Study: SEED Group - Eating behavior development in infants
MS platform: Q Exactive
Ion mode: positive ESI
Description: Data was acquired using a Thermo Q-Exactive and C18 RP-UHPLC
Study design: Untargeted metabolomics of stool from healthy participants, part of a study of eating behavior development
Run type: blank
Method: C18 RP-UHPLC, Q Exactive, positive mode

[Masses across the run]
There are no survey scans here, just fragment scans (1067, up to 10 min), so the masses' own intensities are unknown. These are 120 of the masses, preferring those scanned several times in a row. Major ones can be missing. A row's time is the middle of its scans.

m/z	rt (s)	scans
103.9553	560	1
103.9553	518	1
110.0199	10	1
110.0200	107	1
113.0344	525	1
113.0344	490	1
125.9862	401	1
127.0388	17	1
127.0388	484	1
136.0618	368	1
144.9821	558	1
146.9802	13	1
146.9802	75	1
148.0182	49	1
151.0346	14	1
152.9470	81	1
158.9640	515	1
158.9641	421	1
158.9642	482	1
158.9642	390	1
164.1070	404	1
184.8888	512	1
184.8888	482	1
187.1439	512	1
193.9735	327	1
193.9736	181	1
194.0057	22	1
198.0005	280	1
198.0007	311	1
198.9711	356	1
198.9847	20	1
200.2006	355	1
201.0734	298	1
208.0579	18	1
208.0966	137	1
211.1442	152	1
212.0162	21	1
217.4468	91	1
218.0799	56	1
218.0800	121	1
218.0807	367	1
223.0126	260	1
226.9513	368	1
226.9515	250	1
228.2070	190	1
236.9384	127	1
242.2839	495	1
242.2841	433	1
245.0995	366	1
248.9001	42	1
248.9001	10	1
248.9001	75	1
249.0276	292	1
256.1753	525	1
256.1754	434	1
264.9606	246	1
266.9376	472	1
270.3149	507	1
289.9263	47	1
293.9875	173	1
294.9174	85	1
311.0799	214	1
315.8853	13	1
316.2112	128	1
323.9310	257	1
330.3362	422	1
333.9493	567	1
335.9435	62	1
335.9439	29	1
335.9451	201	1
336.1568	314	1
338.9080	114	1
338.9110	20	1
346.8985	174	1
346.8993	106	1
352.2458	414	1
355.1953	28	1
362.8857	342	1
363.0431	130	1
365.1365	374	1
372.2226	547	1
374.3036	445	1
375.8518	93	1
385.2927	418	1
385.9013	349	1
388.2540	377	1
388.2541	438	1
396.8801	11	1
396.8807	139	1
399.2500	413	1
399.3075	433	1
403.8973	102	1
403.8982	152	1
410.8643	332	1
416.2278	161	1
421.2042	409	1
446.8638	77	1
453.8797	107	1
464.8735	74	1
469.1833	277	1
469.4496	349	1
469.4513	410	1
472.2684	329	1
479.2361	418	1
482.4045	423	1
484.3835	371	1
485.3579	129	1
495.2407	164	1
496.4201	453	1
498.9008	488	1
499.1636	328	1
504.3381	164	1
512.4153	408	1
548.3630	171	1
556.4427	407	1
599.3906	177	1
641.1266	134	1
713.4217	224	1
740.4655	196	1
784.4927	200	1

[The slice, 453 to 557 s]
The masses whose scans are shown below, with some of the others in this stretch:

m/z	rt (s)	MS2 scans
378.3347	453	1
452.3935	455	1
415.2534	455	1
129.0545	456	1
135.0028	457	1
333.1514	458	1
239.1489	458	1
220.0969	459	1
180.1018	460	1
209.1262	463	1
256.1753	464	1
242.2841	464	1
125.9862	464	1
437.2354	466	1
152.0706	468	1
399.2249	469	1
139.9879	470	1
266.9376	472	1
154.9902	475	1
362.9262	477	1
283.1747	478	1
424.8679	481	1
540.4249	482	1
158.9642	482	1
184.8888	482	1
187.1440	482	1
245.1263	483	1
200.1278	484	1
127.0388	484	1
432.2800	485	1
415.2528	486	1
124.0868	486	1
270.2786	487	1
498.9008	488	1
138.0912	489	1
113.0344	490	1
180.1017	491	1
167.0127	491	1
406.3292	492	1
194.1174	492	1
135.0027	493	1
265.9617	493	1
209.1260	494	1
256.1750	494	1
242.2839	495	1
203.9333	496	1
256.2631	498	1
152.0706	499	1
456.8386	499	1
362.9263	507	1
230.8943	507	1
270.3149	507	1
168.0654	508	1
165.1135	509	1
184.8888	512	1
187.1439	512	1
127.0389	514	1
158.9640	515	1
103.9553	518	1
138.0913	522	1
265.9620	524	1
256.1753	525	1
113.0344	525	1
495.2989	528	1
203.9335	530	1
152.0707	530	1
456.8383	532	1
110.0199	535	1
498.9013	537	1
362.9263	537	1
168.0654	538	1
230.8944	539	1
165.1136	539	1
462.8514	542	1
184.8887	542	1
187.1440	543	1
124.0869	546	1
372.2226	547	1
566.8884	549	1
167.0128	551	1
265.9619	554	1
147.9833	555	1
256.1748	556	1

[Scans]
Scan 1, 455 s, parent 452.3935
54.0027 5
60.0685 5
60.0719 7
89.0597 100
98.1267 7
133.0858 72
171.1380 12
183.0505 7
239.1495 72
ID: [M+NH4]+ of C24H50O6; probably CCCCCCCCCCCCCCOCCOCCOCCOCCOCCO or a near isomer. Likely class: Organooxygen compounds.
Assigned peaks: 171.1380 C10H19O2+ | 239.1495 C10H23O6+

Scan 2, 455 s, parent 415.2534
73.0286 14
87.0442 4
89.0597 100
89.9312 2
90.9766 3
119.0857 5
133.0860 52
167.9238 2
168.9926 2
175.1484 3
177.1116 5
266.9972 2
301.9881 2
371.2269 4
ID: Tentatively Nonaethylene glycol, OCCOCCOCCOCCOCCOCCOCCOCCOCCO (C18H38O10, [M+H]+). Likely class: Organooxygen compounds.
Assigned peaks: 73.0286 C3H5O2+ | 87.0442 C4H7O2+ | 89.0597 C4H9O2+ | 119.0857 C9H11+ | 133.0860 C6H13O3+ | 177.1116 C8H17O4+
Candidates for C18H38O10 [M+H]+, with the chance of each: Nonaethylene glycol, OCCOCCOCCOCCOCCOCCOCCOCCOCCO: 0.53 | not listed: 0.47

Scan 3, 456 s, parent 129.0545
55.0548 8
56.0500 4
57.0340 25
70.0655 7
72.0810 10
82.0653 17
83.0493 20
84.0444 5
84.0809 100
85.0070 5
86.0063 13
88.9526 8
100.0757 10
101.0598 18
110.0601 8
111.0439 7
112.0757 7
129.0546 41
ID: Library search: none. Formula: undetermined. Losses from the precursor: CO to 101.0598, CH2O2 to 83.0493. Small ions: 101.0598 C5H9O2+, 84.0444 C4H6NO+, 83.0493 C5H7O+, 57.0340 C3H5O+, 55.0548 C4H7+.

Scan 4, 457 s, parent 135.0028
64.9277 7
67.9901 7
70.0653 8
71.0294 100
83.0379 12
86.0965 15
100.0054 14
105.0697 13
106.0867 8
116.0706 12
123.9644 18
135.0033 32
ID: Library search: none. Formula: undetermined.

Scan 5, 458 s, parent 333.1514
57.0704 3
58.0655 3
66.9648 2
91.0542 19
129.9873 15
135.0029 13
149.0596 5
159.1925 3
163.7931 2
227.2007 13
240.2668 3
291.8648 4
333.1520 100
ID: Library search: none. Formula: undetermined. Small ions: 91.0542 C7H7+, 58.0655 C3H8N+, 57.0704 C4H9+. Possible markers: 91.0542 (benzyl or tropylium).

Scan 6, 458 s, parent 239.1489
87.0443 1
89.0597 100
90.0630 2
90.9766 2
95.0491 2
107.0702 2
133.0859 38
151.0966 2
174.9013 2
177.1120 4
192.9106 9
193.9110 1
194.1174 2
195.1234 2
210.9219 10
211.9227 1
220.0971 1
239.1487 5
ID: Likely pentaethylene glycol, OCCOCCOCCOCCOCCO (C10H22O6, [M+H]+). Likely class: Organooxygen compounds.
Assigned peaks: 89.0597 C4H9O2+ (piece *CCOCCO) | 133.0859 C6H13O3+ (piece *CCOCCOCCO) | 177.1120 C8H17O4+ (piece *CCOCCOCCOCCO) | 239.1487 precursor
Candidates for C10H22O6 [M+H]+, with the chance of each: pentaethylene glycol, OCCOCCOCCOCCOCCO: 0.86 | not listed: 0.14

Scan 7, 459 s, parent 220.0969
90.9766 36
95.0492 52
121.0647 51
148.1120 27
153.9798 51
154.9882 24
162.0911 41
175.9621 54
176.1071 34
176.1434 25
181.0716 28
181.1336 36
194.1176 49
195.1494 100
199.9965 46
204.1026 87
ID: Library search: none. Formula: undetermined. Losses from the precursor: CO2 to 176.1071. Small ions: 148.1120 C10H14N+, 121.0647 C8H9O+, 95.0492 C6H7O+.

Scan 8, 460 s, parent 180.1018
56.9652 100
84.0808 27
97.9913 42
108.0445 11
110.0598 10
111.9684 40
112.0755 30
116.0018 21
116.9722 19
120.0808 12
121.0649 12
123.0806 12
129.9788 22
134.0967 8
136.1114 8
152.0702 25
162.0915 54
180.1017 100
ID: Likely formula C10H13NO2 ([M+H]+, ion C10H14NO2+).

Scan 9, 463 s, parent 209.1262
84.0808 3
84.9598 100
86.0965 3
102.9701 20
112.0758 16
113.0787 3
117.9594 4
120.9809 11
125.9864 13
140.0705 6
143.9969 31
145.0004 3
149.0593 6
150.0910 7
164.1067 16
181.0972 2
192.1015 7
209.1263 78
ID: Best ion formula, uncertain: C9H18N2NaO2+. This ion alone may not settle the call. Some main peaks are unassigned, so the spectrum may be mixed.

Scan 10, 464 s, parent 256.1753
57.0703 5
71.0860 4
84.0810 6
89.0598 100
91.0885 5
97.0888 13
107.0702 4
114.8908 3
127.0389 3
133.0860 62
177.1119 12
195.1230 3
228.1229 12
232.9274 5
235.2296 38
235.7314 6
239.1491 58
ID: Tentatively pentaethylene glycol, OCCOCCOCCOCCOCCO (C10H22O6, [M+NH4]+). Likely class: Organooxygen compounds.
Assigned peaks: 57.0703 C4H9+ | 71.0860 C5H11+ | 89.0598 C4H9O2+ | 133.0860 C6H13O3+ | 177.1119 C8H17O4+ | 239.1491 C10H23O6+ (loss of NH3)
Candidates for C10H22O6 [M+NH4]+, with the chance of each: pentaethylene glycol, OCCOCCOCCOCCOCCO: 0.57 | not listed: 0.43

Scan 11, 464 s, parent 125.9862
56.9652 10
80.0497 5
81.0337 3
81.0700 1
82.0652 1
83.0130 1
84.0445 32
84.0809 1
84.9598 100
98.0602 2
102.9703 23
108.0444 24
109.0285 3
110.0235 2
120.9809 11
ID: Reads as calcium adduct ion (CaC3H4NO2+).

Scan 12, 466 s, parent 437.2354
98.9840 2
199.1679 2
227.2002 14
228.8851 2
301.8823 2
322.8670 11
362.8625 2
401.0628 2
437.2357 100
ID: Ion formula C18H38NaO10+; adduct and structure open. This ion alone may not settle the call.

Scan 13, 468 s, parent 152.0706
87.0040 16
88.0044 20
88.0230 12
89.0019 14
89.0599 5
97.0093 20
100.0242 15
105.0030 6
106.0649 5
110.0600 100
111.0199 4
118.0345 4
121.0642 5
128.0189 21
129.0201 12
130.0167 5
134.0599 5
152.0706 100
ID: Likely formula C8H9NO2 ([M+H]+, ion C8H10NO2+).

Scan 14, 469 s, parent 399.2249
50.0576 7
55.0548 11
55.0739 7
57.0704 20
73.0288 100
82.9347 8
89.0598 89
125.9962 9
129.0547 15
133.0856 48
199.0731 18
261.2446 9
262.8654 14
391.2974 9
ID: Likely formula C17H34O10 ([M+H]+, ion C17H35O10+).
Assigned peaks: 55.0548 C4H7+ | 57.0704 C4H9+ | 73.0288 C3H5O2+ | 89.0598 C4H9O2+ | 129.0547 C6H9O3+ | 133.0856 C6H13O3+
Candidates for C17H34O10 [M+H]+, with the chance of each: O=COCCOCCOCCOCCOCCOCCOCCOCCO (in silico): 0.17 | O=C(O)CCOCCOCCOCCOCCOCCOCCOCCO: 0.15 | not listed: 0.68

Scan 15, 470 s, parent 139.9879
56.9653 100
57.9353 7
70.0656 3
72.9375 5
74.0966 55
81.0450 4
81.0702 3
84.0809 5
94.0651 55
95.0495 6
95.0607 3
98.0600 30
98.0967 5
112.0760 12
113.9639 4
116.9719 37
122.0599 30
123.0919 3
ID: Reads as inorganic or metal-containing ion. A better scan would help confirm this.

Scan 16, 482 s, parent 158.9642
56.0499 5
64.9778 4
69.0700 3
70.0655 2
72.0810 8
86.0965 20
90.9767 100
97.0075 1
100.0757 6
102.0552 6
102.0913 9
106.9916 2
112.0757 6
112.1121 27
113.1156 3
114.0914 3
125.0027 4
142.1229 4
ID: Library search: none. Formula: undetermined.

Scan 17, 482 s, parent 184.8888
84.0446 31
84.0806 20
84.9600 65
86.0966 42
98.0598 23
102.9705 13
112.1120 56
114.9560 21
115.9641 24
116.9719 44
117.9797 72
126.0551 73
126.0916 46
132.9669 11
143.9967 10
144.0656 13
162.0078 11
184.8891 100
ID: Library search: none. Formula: undetermined.

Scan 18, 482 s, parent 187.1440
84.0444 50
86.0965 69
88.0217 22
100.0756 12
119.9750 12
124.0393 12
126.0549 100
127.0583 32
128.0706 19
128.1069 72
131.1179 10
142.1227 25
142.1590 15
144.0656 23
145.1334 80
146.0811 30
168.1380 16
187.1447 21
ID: Likely formula C9H18N2O2 ([M+H]+, ion C9H19N2O2+). Likely class: Carboxylic acids and derivatives.
Assigned peaks: 84.0444 C4H6NO+ | 86.0965 C5H12N+ | 100.0756 C5H10NO+ (loss of C4H9NO) | 128.0706 C6H10NO2+ (loss of C3H9N) | 128.1069 C7H14NO+ (loss of C2H5NO) | 131.1179 C6H15N2O+ (loss of C3H4O) | 142.1227 C8H16NO+ (loss of CH3NO) | 145.1334 C7H17N2O+ (loss of C2H2O) | 187.1447 precursor
Candidates for C9H18N2O2 [M+H]+, with the chance of each: N-(5-acetamidopentyl)acetamide, CC(=O)NCCCCCNC(C)=O: 0.23 | not listed: 0.77

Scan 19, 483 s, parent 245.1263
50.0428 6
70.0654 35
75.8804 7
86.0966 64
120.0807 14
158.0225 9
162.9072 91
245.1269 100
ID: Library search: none. Formula: undetermined. Small ions: 120.0807 C8H10N+, 86.0966 C5H12N+, 70.0654 C4H8N+. Possible markers: 120.0807 (phenylalanine immonium), 86.0966 (leucine or isoleucine immonium), 70.0654 (proline immonium).

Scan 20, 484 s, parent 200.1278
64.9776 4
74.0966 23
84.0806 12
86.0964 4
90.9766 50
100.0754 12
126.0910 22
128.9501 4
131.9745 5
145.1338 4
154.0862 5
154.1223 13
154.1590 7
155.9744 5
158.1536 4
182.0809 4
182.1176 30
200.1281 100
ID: Best ion formula, uncertain: C10H18NO3+.
Assigned peaks: 74.0966 C4H12N+ | 84.0806 C5H10N+ | 86.0964 C5H12N+ | 100.0754 C5H10NO+ | 126.0910 C7H12NO+ (loss of C3H6O2) | 154.0862 C8H12NO2+ (loss of C2H6O) | 154.1223 C9H16NO+ (loss of CH2O2) | 182.1176 C10H16NO2+ (loss of H2O) | 200.1281 precursor

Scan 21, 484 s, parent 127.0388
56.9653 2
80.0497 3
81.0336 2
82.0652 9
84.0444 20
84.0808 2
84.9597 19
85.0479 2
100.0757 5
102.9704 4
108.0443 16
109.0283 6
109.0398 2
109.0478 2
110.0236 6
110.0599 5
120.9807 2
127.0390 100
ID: Ion formula C6H7O3+; adduct and structure open.

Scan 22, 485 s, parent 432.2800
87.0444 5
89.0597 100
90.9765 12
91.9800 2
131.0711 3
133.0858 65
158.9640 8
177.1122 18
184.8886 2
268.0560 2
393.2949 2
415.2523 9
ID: Likely Nonaethylene glycol, OCCOCCOCCOCCOCCOCCOCCOCCOCCO (C18H38O10, [M+NH4]+). Likely class: Organooxygen compounds.
Assigned peaks: 87.0444 C4H7O2+ | 89.0597 C4H9O2+ (piece *CCOCCO) | 133.0858 C6H13O3+ (piece *CCOCCOCCO) | 177.1122 C8H17O4+ (piece *CCOCCOCCOCCO) | 415.2523 C18H39O10+ (loss of NH3)
Candidates for C18H38O10 [M+NH4]+, with the chance of each: Nonaethylene glycol, OCCOCCOCCOCCOCCOCCOCCOCCOCCO: 0.87 | not listed: 0.13

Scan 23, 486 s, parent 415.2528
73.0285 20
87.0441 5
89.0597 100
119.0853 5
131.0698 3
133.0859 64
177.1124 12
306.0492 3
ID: Tentatively Nonaethylene glycol, OCCOCCOCCOCCOCCOCCOCCOCCOCCO (C18H38O10, [M+H]+). Likely class: Organooxygen compounds.
Assigned peaks: 73.0285 C3H5O2+ | 87.0441 C4H7O2+ | 89.0597 C4H9O2+ | 119.0853 C9H11+ | 133.0859 C6H13O3+ | 177.1124 C8H17O4+
Candidates for C18H38O10 [M+H]+, with the chance of each: Nonaethylene glycol, OCCOCCOCCOCCOCCOCCOCCOCCOCCO: 0.54 | not listed: 0.46

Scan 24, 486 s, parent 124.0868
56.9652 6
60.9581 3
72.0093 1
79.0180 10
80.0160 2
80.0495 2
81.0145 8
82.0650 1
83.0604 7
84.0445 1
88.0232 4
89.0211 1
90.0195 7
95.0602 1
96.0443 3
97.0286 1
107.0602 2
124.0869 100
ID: Ion formula C6H10N3+; adduct and structure open.

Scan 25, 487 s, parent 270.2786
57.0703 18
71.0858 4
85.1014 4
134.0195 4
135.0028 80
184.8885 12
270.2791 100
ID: Best ion formula, uncertain: C17H36NO+.

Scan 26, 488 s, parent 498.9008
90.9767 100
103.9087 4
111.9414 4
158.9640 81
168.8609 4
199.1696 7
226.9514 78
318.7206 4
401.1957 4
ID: Reads as salt cluster ion.

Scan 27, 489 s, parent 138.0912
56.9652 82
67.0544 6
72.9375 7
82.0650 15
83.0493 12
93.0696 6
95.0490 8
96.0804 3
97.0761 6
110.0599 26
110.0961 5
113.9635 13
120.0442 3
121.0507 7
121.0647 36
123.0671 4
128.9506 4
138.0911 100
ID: Ion formula C8H12NO+; adduct and structure open.

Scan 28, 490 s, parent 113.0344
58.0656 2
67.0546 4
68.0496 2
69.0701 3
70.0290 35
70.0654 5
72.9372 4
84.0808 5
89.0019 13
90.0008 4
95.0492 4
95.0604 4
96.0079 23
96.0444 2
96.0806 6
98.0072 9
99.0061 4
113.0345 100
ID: Tentatively Uracil, O=c1cc[nH]c(=O)[nH]1 (C4H4N2O2, [M+H]+).

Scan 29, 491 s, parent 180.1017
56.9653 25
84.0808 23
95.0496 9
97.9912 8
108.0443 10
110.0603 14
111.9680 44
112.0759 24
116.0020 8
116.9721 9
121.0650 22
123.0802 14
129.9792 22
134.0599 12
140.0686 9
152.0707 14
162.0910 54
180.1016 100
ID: Likely formula C10H13NO2 ([M+H]+, ion C10H14NO2+).
Assigned peaks: 84.0808 C5H10N+ (loss of C5H4O2) | 95.0496 C6H7O+ (loss of C4H7NO) | 108.0443 C6H6NO+ (loss of C4H8O) | 110.0603 C6H8NO+ (loss of C4H6O) | 112.0759 C6H10NO+ (loss of C4H4O) | 121.0650 C8H9O+ (loss of C2H5NO) | 123.0802 C8H11O+ (loss of C2H3NO) | 134.0599 C8H8NO+ (loss of C2H6O) | 152.0707 C8H10NO2+ (loss of C2H4) | 162.0910 C10H12NO+ (loss of H2O) | 180.1016 precursor

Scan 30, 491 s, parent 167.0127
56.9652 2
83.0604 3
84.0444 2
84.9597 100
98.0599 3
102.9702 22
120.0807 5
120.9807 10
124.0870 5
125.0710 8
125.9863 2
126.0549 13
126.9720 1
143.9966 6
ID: Reads as calcium adduct ion (CaC5H7N2O2+).

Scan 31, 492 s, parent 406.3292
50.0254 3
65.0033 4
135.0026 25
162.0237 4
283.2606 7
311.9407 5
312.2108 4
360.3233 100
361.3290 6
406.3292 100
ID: Best ion formula, uncertain: C23H45NNaO3+. A better scan would help confirm this.
Assigned peaks: 360.3233 C22H43NNaO+ (loss of CH2O2) | 406.3292 precursor
Candidates for C23H45NO3 [M+Na]+, with the chance of each: 11-(dodecanoylamino)undecanoic acid, CCCCCCCCCCCC(=O)NCCCCCCCCCCC(=O)O: 0.12 | not listed: 0.88

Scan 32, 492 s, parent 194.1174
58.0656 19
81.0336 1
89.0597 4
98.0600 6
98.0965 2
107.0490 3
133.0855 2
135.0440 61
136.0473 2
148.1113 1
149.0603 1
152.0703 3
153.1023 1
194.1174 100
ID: Tentatively (4-carboxyphenyl)methyl-trimethylazanium, C[N+](C)(C)Cc1ccc(C(=O)O)cc1 (C11H16NO2, [M]+).
Assigned peaks: 58.0656 C3H8N+ | 98.0600 C5H8NO+ (loss of C6H8O) | 107.0490 C7H7O+ (loss of C4H9NO) | 135.0440 C8H7O2+ (loss of C3H9N) | 152.0703 C8H10NO2+ (loss of C3H6) | 194.1174 precursor
Candidates for C11H16NO2 [M]+, with the chance of each: (4-carboxyphenyl)methyl-trimethylazanium, C[N+](C)(C)Cc1ccc(C(=O)O)cc1: 0.56 | (3-carboxyphenyl)methyl-trimethylazanium, C[N+](C)(C)Cc1cccc(C(=O)O)c1: 0.06 | not listed: 0.38

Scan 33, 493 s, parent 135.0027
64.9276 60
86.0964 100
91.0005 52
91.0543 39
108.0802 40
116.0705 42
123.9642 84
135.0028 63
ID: Reads as inorganic or metal-containing ion. A better scan would help confirm this.

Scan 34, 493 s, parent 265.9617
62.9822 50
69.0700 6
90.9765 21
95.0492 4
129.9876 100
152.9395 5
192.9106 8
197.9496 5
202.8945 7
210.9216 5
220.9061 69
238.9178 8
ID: Reads as inorganic or metal-containing ion.

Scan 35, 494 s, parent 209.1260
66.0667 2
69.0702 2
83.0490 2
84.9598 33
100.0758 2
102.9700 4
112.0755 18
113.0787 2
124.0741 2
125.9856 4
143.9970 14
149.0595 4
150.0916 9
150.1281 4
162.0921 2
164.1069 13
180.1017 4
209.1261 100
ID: Ion formula C9H18N2NaO2+; adduct and structure open. This ion alone may not settle the call.

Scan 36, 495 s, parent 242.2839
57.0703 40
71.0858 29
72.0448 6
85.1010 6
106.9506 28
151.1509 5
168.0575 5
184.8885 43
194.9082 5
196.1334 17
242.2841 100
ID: Ion formula C16H36N+; adduct and structure open.

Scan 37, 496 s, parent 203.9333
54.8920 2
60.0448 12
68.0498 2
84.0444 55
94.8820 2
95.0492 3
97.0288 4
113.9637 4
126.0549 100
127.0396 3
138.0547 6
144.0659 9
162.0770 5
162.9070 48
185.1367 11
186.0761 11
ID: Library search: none. Formula: undetermined.

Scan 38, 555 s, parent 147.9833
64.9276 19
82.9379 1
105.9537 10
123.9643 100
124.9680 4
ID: Reads as inorganic or metal-containing ion.

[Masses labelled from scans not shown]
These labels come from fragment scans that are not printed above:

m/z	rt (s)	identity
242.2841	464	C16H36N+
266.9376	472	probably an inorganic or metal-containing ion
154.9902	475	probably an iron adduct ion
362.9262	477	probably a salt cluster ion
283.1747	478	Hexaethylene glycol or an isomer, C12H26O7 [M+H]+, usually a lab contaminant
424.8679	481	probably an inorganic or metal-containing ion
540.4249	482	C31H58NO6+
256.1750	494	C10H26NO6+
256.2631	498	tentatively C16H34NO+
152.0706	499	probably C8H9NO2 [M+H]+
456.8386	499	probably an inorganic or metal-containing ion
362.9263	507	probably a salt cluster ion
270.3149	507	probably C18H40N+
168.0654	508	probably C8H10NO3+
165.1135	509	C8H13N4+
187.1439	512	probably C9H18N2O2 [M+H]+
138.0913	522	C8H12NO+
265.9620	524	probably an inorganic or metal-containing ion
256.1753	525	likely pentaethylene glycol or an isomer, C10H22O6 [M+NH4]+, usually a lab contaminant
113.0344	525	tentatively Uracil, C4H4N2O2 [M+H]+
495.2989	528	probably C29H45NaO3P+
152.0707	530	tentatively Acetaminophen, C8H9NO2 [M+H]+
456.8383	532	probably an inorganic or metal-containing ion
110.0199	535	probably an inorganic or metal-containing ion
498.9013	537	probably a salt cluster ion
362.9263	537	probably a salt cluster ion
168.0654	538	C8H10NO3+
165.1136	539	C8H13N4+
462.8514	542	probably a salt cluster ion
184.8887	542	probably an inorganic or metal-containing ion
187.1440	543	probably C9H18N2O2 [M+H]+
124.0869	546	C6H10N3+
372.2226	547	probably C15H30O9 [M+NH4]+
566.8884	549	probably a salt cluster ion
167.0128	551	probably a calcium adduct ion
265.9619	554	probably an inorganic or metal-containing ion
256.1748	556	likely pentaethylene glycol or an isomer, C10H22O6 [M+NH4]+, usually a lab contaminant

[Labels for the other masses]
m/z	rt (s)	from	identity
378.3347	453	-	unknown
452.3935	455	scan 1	likely CCCCCCCCCCCCCCOCCOCCOCCOCCOCCO or an isomer, C24H50O6 [M+NH4]+, usually a lab contaminant
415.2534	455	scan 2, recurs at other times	tentatively Nonaethylene glycol, C18H38O10 [M+H]+, usually a lab contaminant (perhaps background, or a peak's tail)
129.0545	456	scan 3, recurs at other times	unknown (perhaps background, or a peak's tail)
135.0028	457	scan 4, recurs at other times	unknown (perhaps background, or a peak's tail)
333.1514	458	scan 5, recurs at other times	unknown (perhaps background, or a peak's tail)
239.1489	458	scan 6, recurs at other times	likely pentaethylene glycol, C10H22O6 [M+H]+, usually a lab contaminant (perhaps background, or a peak's tail)
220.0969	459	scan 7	unknown
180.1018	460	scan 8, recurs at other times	probably C10H13NO2 [M+H]+ (perhaps background, or a peak's tail)
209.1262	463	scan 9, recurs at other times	tentatively C9H18N2NaO2+ (the spectrum may be mixed) (perhaps background, or a peak's tail)
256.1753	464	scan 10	tentatively pentaethylene glycol, C10H22O6 [M+NH4]+, usually a lab contaminant
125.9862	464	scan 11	probably a calcium adduct ion
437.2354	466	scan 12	probably C18H38NaO10+
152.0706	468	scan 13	probably C8H9NO2 [M+H]+
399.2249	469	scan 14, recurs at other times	probably C17H34O10 [M+H]+ (perhaps background, or a peak's tail)
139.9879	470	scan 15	probably an inorganic or metal-containing ion
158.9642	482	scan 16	unknown
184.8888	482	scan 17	unknown
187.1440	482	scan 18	probably C9H18N2O2 [M+H]+
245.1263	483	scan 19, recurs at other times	unknown (perhaps background, or a peak's tail)
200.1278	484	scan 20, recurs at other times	tentatively C10H18NO3+ (perhaps background, or a peak's tail)
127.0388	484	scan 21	probably C6H7O3+
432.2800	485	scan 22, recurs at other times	likely Nonaethylene glycol, C18H38O10 [M+NH4]+, usually a lab contaminant (perhaps background, or a peak's tail)
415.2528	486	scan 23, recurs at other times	tentatively Nonaethylene glycol, C18H38O10 [M+H]+, usually a lab contaminant (perhaps background, or a peak's tail)
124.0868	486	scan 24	probably C6H10N3+
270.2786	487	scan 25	tentatively C17H36NO+
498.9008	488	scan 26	probably a salt cluster ion
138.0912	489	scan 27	probably C8H12NO+
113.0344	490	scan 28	tentatively Uracil, C4H4N2O2 [M+H]+
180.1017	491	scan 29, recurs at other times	probably C10H13NO2 [M+H]+ (perhaps background, or a peak's tail)
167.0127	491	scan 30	probably a calcium adduct ion
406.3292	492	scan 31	tentatively C23H45NNaO3+
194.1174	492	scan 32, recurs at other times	tentatively (4-carboxyphenyl)methyl-trimethylazanium, C11H16NO2 [M]+, usually a lab contaminant (perhaps background, or a peak's tail)
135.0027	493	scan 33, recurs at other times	probably an inorganic or metal-containing ion (perhaps background, or a peak's tail)
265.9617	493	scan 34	probably an inorganic or metal-containing ion
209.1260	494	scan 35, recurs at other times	probably C9H18N2NaO2+ (perhaps background, or a peak's tail)
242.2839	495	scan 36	probably C16H36N+
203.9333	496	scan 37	unknown
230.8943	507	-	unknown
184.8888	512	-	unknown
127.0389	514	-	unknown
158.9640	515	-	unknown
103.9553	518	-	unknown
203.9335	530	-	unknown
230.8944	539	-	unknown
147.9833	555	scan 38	probably an inorganic or metal-containing ion